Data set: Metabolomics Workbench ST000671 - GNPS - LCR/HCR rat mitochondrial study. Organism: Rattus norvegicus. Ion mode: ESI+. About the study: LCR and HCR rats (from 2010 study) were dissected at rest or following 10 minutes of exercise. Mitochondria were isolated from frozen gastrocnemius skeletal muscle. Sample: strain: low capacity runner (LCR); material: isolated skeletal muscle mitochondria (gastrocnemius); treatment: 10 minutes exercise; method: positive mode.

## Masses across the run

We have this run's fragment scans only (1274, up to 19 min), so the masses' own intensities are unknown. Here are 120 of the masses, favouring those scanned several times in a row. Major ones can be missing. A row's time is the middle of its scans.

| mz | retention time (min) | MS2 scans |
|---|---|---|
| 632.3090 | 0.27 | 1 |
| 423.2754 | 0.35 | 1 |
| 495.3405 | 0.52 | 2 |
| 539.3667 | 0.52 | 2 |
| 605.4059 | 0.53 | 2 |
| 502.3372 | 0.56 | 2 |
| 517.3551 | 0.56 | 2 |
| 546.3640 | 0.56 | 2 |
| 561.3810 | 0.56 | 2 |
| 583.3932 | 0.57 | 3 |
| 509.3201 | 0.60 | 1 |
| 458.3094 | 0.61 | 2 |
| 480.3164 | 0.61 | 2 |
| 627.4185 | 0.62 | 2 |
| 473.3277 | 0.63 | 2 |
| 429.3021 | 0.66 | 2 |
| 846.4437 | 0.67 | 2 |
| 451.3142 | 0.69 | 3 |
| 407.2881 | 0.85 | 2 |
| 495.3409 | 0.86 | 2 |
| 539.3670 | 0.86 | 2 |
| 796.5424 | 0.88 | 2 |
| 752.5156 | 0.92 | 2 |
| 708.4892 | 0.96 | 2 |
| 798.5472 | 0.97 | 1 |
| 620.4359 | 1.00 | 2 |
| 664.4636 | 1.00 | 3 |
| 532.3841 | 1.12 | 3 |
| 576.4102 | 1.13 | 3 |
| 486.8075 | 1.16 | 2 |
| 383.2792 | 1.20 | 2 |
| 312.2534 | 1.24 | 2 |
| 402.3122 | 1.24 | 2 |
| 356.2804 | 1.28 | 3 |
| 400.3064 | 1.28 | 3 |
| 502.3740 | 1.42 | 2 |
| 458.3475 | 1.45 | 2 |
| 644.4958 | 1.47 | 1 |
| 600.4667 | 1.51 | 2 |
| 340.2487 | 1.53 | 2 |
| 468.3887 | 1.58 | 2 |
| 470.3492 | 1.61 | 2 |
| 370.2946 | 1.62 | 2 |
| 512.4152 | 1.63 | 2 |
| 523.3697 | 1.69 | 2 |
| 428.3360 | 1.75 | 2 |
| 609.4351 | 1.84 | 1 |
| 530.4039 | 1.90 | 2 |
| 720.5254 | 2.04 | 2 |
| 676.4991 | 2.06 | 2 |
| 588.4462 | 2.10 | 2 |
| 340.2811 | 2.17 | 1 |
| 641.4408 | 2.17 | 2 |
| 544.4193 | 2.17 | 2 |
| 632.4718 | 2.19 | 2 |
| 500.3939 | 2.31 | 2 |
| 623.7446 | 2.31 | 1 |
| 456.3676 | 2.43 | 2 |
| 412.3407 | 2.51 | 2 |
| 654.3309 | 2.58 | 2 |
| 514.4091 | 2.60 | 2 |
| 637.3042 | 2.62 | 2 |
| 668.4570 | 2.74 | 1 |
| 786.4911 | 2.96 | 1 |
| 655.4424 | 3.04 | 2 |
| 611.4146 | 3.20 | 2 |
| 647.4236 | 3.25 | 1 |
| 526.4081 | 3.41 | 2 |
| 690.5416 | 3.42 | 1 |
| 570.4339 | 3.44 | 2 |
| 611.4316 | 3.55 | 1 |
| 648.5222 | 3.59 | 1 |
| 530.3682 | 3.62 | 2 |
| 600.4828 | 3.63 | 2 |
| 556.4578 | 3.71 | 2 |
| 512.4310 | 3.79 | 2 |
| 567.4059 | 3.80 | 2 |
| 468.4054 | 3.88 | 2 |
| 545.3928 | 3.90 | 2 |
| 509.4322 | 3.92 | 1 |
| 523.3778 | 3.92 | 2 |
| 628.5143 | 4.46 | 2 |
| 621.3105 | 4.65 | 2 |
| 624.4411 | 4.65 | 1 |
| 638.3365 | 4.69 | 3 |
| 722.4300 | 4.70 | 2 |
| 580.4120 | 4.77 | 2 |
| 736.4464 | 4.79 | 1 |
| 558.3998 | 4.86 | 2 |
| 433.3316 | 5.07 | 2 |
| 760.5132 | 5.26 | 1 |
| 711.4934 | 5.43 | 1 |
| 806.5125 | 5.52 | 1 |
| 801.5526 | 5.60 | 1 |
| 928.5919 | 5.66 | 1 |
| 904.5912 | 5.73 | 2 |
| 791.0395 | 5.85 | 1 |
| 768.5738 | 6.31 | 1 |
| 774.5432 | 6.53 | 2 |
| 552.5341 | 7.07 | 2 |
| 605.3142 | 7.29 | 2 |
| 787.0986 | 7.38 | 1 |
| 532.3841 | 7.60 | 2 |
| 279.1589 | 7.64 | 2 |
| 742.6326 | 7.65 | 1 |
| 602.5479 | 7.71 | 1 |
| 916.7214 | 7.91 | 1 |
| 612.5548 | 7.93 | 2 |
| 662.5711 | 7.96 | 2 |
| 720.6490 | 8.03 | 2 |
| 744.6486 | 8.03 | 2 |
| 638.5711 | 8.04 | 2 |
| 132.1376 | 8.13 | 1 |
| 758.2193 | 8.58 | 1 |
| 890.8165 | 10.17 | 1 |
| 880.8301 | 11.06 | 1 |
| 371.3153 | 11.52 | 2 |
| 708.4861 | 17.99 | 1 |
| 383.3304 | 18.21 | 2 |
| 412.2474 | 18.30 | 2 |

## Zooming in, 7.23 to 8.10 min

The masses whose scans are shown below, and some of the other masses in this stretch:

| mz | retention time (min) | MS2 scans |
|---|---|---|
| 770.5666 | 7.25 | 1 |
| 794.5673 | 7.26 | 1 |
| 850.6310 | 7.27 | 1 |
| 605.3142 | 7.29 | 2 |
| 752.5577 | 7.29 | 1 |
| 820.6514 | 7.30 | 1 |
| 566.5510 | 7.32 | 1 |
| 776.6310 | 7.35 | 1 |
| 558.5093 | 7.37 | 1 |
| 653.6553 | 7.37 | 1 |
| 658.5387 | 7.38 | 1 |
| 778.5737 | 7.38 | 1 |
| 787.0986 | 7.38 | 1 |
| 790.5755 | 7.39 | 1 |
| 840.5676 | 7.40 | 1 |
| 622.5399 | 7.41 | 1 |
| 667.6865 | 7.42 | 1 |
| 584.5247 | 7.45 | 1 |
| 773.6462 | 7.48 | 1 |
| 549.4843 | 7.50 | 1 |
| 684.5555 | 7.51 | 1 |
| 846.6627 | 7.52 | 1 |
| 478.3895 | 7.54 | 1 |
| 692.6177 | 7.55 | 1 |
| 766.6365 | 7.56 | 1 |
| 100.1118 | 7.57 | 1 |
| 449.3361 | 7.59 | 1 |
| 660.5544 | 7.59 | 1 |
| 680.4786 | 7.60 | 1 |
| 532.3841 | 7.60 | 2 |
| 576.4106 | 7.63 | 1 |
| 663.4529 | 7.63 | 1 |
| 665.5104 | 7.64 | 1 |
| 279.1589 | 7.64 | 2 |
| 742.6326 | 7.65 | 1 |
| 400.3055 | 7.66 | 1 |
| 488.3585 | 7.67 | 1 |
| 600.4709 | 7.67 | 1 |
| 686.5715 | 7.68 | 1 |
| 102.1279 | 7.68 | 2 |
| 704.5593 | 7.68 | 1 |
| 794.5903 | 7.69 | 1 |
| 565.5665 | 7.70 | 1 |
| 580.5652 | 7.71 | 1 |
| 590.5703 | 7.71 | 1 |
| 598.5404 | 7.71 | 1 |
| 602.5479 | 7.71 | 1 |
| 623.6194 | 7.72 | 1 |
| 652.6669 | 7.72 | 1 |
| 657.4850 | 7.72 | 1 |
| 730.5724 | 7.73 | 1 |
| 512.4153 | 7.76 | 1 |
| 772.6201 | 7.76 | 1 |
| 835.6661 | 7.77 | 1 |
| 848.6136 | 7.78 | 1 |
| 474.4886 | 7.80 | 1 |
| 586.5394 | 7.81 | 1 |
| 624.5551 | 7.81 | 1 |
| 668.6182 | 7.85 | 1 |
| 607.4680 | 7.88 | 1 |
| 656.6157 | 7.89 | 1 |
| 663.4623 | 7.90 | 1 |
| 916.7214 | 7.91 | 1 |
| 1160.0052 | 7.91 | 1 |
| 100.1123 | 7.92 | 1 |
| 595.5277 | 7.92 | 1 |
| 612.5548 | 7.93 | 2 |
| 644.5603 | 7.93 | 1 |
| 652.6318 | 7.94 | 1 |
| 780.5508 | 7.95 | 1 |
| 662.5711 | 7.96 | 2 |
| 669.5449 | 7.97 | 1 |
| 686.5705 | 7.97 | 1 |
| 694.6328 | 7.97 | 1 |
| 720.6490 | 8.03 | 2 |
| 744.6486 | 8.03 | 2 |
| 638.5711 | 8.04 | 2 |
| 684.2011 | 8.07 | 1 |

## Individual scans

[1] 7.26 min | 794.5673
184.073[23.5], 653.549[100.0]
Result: The ion is C45H81NO8P+.

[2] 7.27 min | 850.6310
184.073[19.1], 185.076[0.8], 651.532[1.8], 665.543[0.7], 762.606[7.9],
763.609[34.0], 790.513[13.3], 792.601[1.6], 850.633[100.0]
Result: Ion formula probably C49H89NO8P+.

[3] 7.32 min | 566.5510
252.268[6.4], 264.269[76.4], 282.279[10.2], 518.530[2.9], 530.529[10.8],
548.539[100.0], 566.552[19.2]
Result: [M+H]+ of Cer 18:1;O2/18:0, C36H71NO3 (rule-based lipid annotation).
Fragment ions: 252.268 C17H34N+; 264.269 C18H34N+; 282.279 C18H36NO+; 530.529 C36H68NO+ loss of 2 H2O; 548.539 C36H70NO2+ loss of H2O; 566.552 C36H72NO3+ (precursor)

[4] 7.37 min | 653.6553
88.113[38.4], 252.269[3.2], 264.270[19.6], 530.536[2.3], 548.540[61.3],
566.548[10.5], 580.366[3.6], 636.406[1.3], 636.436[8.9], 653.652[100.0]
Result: Small ions: 88.113 C5H14N+. Formula candidates: C41H85N2O3+ 0.30. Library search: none.

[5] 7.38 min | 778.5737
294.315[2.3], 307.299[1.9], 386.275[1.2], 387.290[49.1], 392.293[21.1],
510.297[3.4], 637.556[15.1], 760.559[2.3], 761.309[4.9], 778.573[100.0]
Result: Tentatively the lipid PE O-40:6 (C45H80NO7P, [M+H]+).
Fragment ions: 294.315 C20H40N+; 387.290 C25H39O3+; 510.297 C27H45NO6P+; 637.556 C43H73O3+ loss of C2H8NO4P; 778.573 C45H81NO7P+ (precursor)

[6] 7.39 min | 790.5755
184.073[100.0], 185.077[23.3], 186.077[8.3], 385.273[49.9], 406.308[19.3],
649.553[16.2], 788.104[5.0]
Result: Ion formula probably C46H81NO7P+. Likely class: Glycerophospholipids.
Fragment ions: 184.073 C5H15NO4P+; 406.308 C21H45NO4P+

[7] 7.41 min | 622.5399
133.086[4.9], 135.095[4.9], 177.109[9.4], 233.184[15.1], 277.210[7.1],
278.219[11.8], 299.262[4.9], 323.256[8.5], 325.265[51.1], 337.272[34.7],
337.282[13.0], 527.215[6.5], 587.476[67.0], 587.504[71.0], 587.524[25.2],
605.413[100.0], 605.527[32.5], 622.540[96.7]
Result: The ion is C38H72NO5+.

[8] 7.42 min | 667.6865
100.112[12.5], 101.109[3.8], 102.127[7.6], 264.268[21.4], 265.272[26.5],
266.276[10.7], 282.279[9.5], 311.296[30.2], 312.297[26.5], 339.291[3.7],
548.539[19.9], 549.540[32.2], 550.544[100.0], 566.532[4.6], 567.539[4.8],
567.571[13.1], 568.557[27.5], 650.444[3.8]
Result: Small ions: 102.127 C6H16N+, 100.112 C6H14N+. Formula: undetermined. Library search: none.

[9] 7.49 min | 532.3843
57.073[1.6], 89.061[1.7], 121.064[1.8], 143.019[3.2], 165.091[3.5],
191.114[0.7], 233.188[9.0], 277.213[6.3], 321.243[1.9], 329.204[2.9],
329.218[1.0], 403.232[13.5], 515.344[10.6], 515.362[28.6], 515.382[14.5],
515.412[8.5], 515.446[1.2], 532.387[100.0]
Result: The ion is C28H54NO8+. A better scan would help confirm this.

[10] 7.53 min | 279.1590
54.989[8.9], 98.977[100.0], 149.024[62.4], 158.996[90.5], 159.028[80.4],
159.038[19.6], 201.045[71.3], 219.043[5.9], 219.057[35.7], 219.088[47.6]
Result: Likely calcium adduct ion: CaC10H27N2O4+.

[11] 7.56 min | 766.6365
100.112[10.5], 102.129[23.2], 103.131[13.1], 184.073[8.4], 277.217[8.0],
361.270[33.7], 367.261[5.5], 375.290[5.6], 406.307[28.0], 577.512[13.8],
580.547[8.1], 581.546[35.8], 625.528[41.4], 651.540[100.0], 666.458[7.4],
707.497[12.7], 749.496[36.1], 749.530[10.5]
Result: Small ions: 102.129 C6H16N+, 100.112 C6H14N+. Formula: undetermined. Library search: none.

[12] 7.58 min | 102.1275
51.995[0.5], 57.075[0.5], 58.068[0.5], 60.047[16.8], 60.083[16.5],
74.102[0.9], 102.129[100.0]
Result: Ion formula probably C6H16N+.

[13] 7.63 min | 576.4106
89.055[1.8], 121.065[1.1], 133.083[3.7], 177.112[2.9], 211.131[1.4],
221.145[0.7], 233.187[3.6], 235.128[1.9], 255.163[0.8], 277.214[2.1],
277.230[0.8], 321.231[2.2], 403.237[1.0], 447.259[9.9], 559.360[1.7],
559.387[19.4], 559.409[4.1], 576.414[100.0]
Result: The ion is C30H58NO9+. Likely class: Benzene and substituted derivatives. A better scan would help confirm this.
Fragment ions: 121.065 C8H9O+; 177.112 C8H17O4+; 447.259 C22H39O9+ loss of C8H19N; 559.387 C30H55O9+ loss of NH3; 576.414 C30H58NO9+ (precursor)

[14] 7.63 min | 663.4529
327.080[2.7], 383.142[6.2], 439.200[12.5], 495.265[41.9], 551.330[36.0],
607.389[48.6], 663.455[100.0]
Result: C42H63O4P, seen as [M+H]+. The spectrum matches Tris(2,4-di-tert-butylphenyl)phosphate, CC(C)(C)c1ccc(OP(=O)(Oc2ccc(C(C)(C)C)cc2C(C)(C)C)Oc2ccc(C(C)(C)C)cc2C(C)(C)C)c(C(C)(C)C)c1 (MSI level 2). Class: Organic phosphoric acids and derivatives.
Fragment ions: 383.142 C22H24O4P+; 495.265 C30H40O4P+ loss of C12H24; 551.330 C34H48O4P+ loss of C8H16; 607.389 C38H56O4P+ loss of C4H8; 663.455 C42H64O4P+ (precursor)

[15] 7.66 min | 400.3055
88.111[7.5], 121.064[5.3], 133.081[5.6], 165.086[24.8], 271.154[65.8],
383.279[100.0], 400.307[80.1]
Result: [M+NH4]+ of C22H38O5; a weak lead is Triton X-45(n=4), CC(C)(C)CC(C)(C)c1ccc(OCCOCCOCCOCCO)cc1 or something close to it. Likely class: Benzene and substituted derivatives.
Fragment ions: 271.154 C14H23O5+ loss of C8H19N; 383.279 C22H39O5+ loss of NH3; 400.307 C22H42NO5+ (precursor)
Possible structures for C22H38O5 [M+NH4]+ (probability): Triton X-45(n=4), CC(C)(C)CC(C)(C)c1ccc(OCCOCCOCCOCCO)cc1 (0.40); CCCCCC(C)(C)c1ccc(OCCOCCOCCOCCO)cc1 (0.03); none of these (0.57)

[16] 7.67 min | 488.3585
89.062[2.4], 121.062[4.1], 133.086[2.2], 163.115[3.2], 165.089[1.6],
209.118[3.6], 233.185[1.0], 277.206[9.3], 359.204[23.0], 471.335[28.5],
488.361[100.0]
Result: The ion is C26H50NO7+. A better scan would help confirm this.

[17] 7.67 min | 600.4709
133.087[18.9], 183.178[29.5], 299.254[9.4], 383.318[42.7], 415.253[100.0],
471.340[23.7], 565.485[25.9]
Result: Ion formula probably C30H66NO10+. A better scan would help confirm this.

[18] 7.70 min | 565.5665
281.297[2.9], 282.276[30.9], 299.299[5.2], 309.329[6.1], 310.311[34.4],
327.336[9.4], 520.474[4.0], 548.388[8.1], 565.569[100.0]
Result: Ion formula probably C36H73N2O2+. The call may need more than this one scan.

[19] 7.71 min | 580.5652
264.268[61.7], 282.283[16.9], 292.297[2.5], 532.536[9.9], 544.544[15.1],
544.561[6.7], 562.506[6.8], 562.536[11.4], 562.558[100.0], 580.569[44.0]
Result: Tentatively the lipid Cer 37:1;O2 (C37H73NO3, [M+H]+).
Fragment ions: 264.268 C18H34N+; 544.544 C37H70NO+ loss of 2 H2O; 562.558 C37H72NO2+ loss of H2O; 580.569 C37H74NO3+ (precursor)

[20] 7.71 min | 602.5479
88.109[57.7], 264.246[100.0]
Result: Elutes with scan 19, and the two masses fit one molecule, C37H73NO3, as [M+H]+ there and [M+Na]+ here. Tentatively the lipid Cer 37:1;O2 (C37H73NO3, [M+Na]+). Another ion of the same compound would help confirm this.

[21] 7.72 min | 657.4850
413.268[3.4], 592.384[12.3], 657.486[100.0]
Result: Ion formula probably C39H70KO5+. Another ion of the same compound would help confirm this.

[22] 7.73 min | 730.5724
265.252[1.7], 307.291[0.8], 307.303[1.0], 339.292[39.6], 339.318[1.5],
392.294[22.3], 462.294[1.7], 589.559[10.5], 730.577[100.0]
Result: Tentatively the lipid PE O-36:2 (C41H80NO7P, [M+H]+).
Fragment ions: 265.252 C18H33O+; 339.292 C24H37N+•; 589.559 C39H73O3+ loss of C2H8NO4P; 730.577 C41H81NO7P+ (precursor)

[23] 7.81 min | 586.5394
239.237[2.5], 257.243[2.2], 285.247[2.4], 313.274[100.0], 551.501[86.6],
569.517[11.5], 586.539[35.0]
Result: DG 16:0_16:0, C35H68O5, [M+NH4]+; diacylglycerol by its class-specific fragments.
Fragment ions: 313.274 C19H37O3+; 551.501 C35H67O4+ loss of H2O + NH3; 569.517 C35H69O5+ loss of NH3; 586.539 C35H72NO5+ (precursor)

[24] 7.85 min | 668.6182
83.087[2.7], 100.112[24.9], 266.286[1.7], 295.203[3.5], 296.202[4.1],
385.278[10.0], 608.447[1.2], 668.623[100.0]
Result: Ion formula probably C41H82NO5+.
Fragment ions: 100.112 C6H14N+; 266.286 C18H36N+; 668.623 C41H82NO5+ (precursor)
Possible structures for C41H81NO5 [M+H]+ (probability): CCCCCCCCCCCCCCCC(=O)OCC(COCCN(CC)CC)OC(=O)CCCCCCCCCCCCCCC (in silico) (0.14); none of these (0.86)

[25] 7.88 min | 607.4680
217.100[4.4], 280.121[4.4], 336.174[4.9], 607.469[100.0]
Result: Elutes with scan 23, and together they fit one molecule, C35H68O5, as [M+NH4]+ there and [M+K]+ here. The ion is then C35H68KO5+.

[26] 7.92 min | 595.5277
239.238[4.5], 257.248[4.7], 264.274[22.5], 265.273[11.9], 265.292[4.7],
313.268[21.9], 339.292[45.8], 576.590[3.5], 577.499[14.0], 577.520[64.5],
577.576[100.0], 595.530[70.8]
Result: The ion is C37H71O5+.

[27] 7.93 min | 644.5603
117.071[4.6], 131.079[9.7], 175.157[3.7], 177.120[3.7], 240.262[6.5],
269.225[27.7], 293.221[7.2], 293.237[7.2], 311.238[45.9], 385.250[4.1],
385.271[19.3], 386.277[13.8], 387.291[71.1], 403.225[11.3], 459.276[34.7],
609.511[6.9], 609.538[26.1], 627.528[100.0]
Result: Ion formula probably C41H74NO4+. Another ion of the same compound would help confirm this.

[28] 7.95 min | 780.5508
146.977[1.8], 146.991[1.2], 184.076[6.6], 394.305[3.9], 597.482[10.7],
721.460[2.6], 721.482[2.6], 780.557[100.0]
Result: Ion formula probably C42H80NNaO8P+. The call may need more than this one scan.
Fragment ions: 184.076 C12H10NO+; 721.482 C39H71NaO8P+ loss of C3H9N; 780.557 C42H80NNaO8P+ (precursor)

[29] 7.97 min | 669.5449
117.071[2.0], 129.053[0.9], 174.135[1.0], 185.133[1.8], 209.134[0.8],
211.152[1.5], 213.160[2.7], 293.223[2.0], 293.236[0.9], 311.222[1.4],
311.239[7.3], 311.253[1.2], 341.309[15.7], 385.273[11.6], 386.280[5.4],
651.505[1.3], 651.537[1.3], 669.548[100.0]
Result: The ion is C43H73O5+. Likely class: Glycerolipids.
Fragment ions: 185.133 C14H17+; 311.222 C18H31O4+; 311.239 C22H31O+; 385.273 C25H37O3+; 386.280 C25H38O3+•; 651.537 C43H71O4+ loss of H2O; 669.548 C43H73O5+ (precursor)

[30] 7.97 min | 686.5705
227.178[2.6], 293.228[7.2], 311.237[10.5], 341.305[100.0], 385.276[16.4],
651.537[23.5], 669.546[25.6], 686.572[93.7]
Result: The fragments point to diacylglycerol: DG 18:0_22:6, C43H72O5, [M+NH4]+.
Fragment ions: 293.228 C22H29+; 311.237 C22H31O+; 341.305 C21H41O3+; 385.276 C25H37O3+; 651.537 C43H71O4+ loss of H2O + NH3; 669.546 C43H73O5+ loss of NH3; 686.572 C43H76NO5+ (precursor)

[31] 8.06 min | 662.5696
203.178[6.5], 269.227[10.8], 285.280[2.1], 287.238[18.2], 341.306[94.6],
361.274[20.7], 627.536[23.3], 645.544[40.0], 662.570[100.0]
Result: [M+NH4]+ of DG 18:0_20:4, C41H72O5 (rule-based lipid annotation).
Fragment ions: 203.178 C15H23+; 269.227 C20H29+; 287.238 C20H31O+; 341.306 C21H41O3+; 361.274 C23H37O3+; 627.536 C41H71O4+ loss of H2O + NH3; 645.544 C41H73O5+ loss of NH3; 662.570 C41H76NO5+ (precursor)

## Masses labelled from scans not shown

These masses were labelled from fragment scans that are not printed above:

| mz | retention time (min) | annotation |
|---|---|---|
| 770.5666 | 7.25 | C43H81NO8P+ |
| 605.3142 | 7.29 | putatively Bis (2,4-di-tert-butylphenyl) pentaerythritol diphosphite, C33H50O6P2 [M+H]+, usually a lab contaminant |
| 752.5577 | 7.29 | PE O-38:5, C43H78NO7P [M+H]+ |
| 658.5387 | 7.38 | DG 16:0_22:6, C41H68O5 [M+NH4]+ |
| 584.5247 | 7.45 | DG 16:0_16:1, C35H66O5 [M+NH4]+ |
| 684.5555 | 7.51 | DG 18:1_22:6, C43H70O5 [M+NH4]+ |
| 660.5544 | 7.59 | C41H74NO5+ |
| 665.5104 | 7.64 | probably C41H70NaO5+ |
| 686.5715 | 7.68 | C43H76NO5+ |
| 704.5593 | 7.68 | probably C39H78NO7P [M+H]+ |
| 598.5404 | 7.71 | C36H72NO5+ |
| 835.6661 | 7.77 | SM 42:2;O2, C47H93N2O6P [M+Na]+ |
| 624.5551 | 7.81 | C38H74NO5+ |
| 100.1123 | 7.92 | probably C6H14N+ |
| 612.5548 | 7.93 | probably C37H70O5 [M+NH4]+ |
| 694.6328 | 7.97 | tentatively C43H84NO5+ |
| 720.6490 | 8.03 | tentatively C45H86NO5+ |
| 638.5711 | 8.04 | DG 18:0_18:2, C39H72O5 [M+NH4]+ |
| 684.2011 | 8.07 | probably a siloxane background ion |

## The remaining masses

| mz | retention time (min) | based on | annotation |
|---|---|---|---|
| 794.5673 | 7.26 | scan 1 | probably C45H81NO8P+ |
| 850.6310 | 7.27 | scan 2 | tentatively C49H89NO8P+ |
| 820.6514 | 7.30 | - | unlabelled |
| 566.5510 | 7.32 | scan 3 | Cer 18:1;O2/18:0, C36H71NO3 [M+H]+ |
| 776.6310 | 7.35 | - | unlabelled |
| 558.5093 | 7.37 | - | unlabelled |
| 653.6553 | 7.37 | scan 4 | unlabelled |
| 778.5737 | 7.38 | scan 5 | tentatively PE O-40:6, C45H80NO7P [M+H]+ |
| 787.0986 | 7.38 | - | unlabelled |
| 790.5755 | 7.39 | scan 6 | tentatively C46H81NO7P+ |
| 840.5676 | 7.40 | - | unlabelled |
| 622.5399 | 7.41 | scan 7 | probably C38H72NO5+ |
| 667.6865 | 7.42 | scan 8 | unlabelled |
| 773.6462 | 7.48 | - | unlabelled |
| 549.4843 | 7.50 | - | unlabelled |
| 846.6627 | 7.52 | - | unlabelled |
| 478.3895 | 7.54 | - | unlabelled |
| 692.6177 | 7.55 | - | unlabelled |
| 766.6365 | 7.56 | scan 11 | unlabelled |
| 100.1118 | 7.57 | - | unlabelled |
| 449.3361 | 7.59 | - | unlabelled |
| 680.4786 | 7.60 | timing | probably [M+NH4]+ of the molecule that gives 663.4529 (putatively Tris(2,4-di-tert-butylphenyl)phosphate), usually a lab contaminant |
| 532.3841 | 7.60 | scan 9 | probably C28H54NO8+ |
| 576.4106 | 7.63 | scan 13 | probably C30H58NO9+ |
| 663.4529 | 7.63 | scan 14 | putatively Tris(2,4-di-tert-butylphenyl)phosphate, C42H63O4P [M+H]+, usually a lab contaminant |
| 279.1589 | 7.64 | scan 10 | probably a calcium adduct ion |
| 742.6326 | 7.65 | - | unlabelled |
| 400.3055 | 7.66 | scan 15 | tentatively Triton X-45(n=4) or an isomer, C22H38O5 [M+NH4]+, usually a lab contaminant |
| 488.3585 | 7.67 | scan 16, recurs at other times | probably C26H50NO7+ (perhaps background, or a peak's tail) |
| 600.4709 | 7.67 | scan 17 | tentatively C30H66NO10+ |
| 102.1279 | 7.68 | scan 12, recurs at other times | tentatively C6H16N+ (perhaps background, or a peak's tail) |
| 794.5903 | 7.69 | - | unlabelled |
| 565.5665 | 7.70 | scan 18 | tentatively C36H73N2O2+ |
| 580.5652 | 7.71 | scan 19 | tentatively Cer 37:1;O2, C37H73NO3 [M+H]+ |
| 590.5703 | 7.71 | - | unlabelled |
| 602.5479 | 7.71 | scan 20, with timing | probably [M+Na]+ of the molecule that gives 580.5652 (tentatively Cer 37:1;O2) |
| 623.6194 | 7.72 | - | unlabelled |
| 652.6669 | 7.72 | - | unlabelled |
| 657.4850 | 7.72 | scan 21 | tentatively C39H70KO5+ |
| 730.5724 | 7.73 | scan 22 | tentatively PE O-36:2, C41H80NO7P [M+H]+ |
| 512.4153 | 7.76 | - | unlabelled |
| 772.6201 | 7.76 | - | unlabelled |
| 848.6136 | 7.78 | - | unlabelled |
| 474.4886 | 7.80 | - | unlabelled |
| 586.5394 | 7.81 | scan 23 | DG 16:0_16:0, C35H68O5 [M+NH4]+ |
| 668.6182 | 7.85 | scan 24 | tentatively C41H82NO5+ |
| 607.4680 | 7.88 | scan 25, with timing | probably [M+K]+ of the molecule that gives 586.5394 (DG 16:0_16:0) |
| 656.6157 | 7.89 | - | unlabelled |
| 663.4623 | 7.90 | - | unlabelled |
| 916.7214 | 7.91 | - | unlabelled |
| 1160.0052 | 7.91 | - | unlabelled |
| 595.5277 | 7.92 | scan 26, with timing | probably [M+H]+ of the molecule that gives 612.5548 (C37H70O5) |
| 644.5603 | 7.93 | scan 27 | tentatively C41H74NO4+ |
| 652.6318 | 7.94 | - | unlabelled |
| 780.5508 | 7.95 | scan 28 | tentatively C42H80NNaO8P+ |
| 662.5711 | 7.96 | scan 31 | DG 18:0_20:4, C41H72O5 [M+NH4]+ |
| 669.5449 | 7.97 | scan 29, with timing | probably [M+H]+ of the molecule that gives 686.5705 (DG 18:0_22:6) |
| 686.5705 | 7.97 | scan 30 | DG 18:0_22:6, C43H72O5 [M+NH4]+ |
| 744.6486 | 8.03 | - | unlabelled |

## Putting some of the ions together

- At 7.63 min, 2 masses probably come from one molecule, putatively Tris(2,4-di-tert-butylphenyl)phosphate (C42H63O4P), usually a lab contaminant: 663.4529 [M+H]+ and 680.4786 [M+NH4]+.
- At 7.71 min, 2 masses probably come from one molecule, tentatively Cer 37:1;O2 (C37H73NO3): 580.5652 [M+H]+ and 602.5479 [M+Na]+.
- At 7.81 min, 2 masses probably come from one molecule, DG 16:0_16:0 (C35H68O5): 586.5394 [M+NH4]+ and 607.4680 [M+K]+.
- At 7.93 min, 2 masses probably come from one molecule, C37H70O5: 612.5548 [M+NH4]+ and 595.5277 [M+H]+.
- At 7.97 min, 2 masses probably come from one molecule, DG 18:0_22:6 (C43H72O5): 686.5705 [M+NH4]+ and 669.5449 [M+H]+.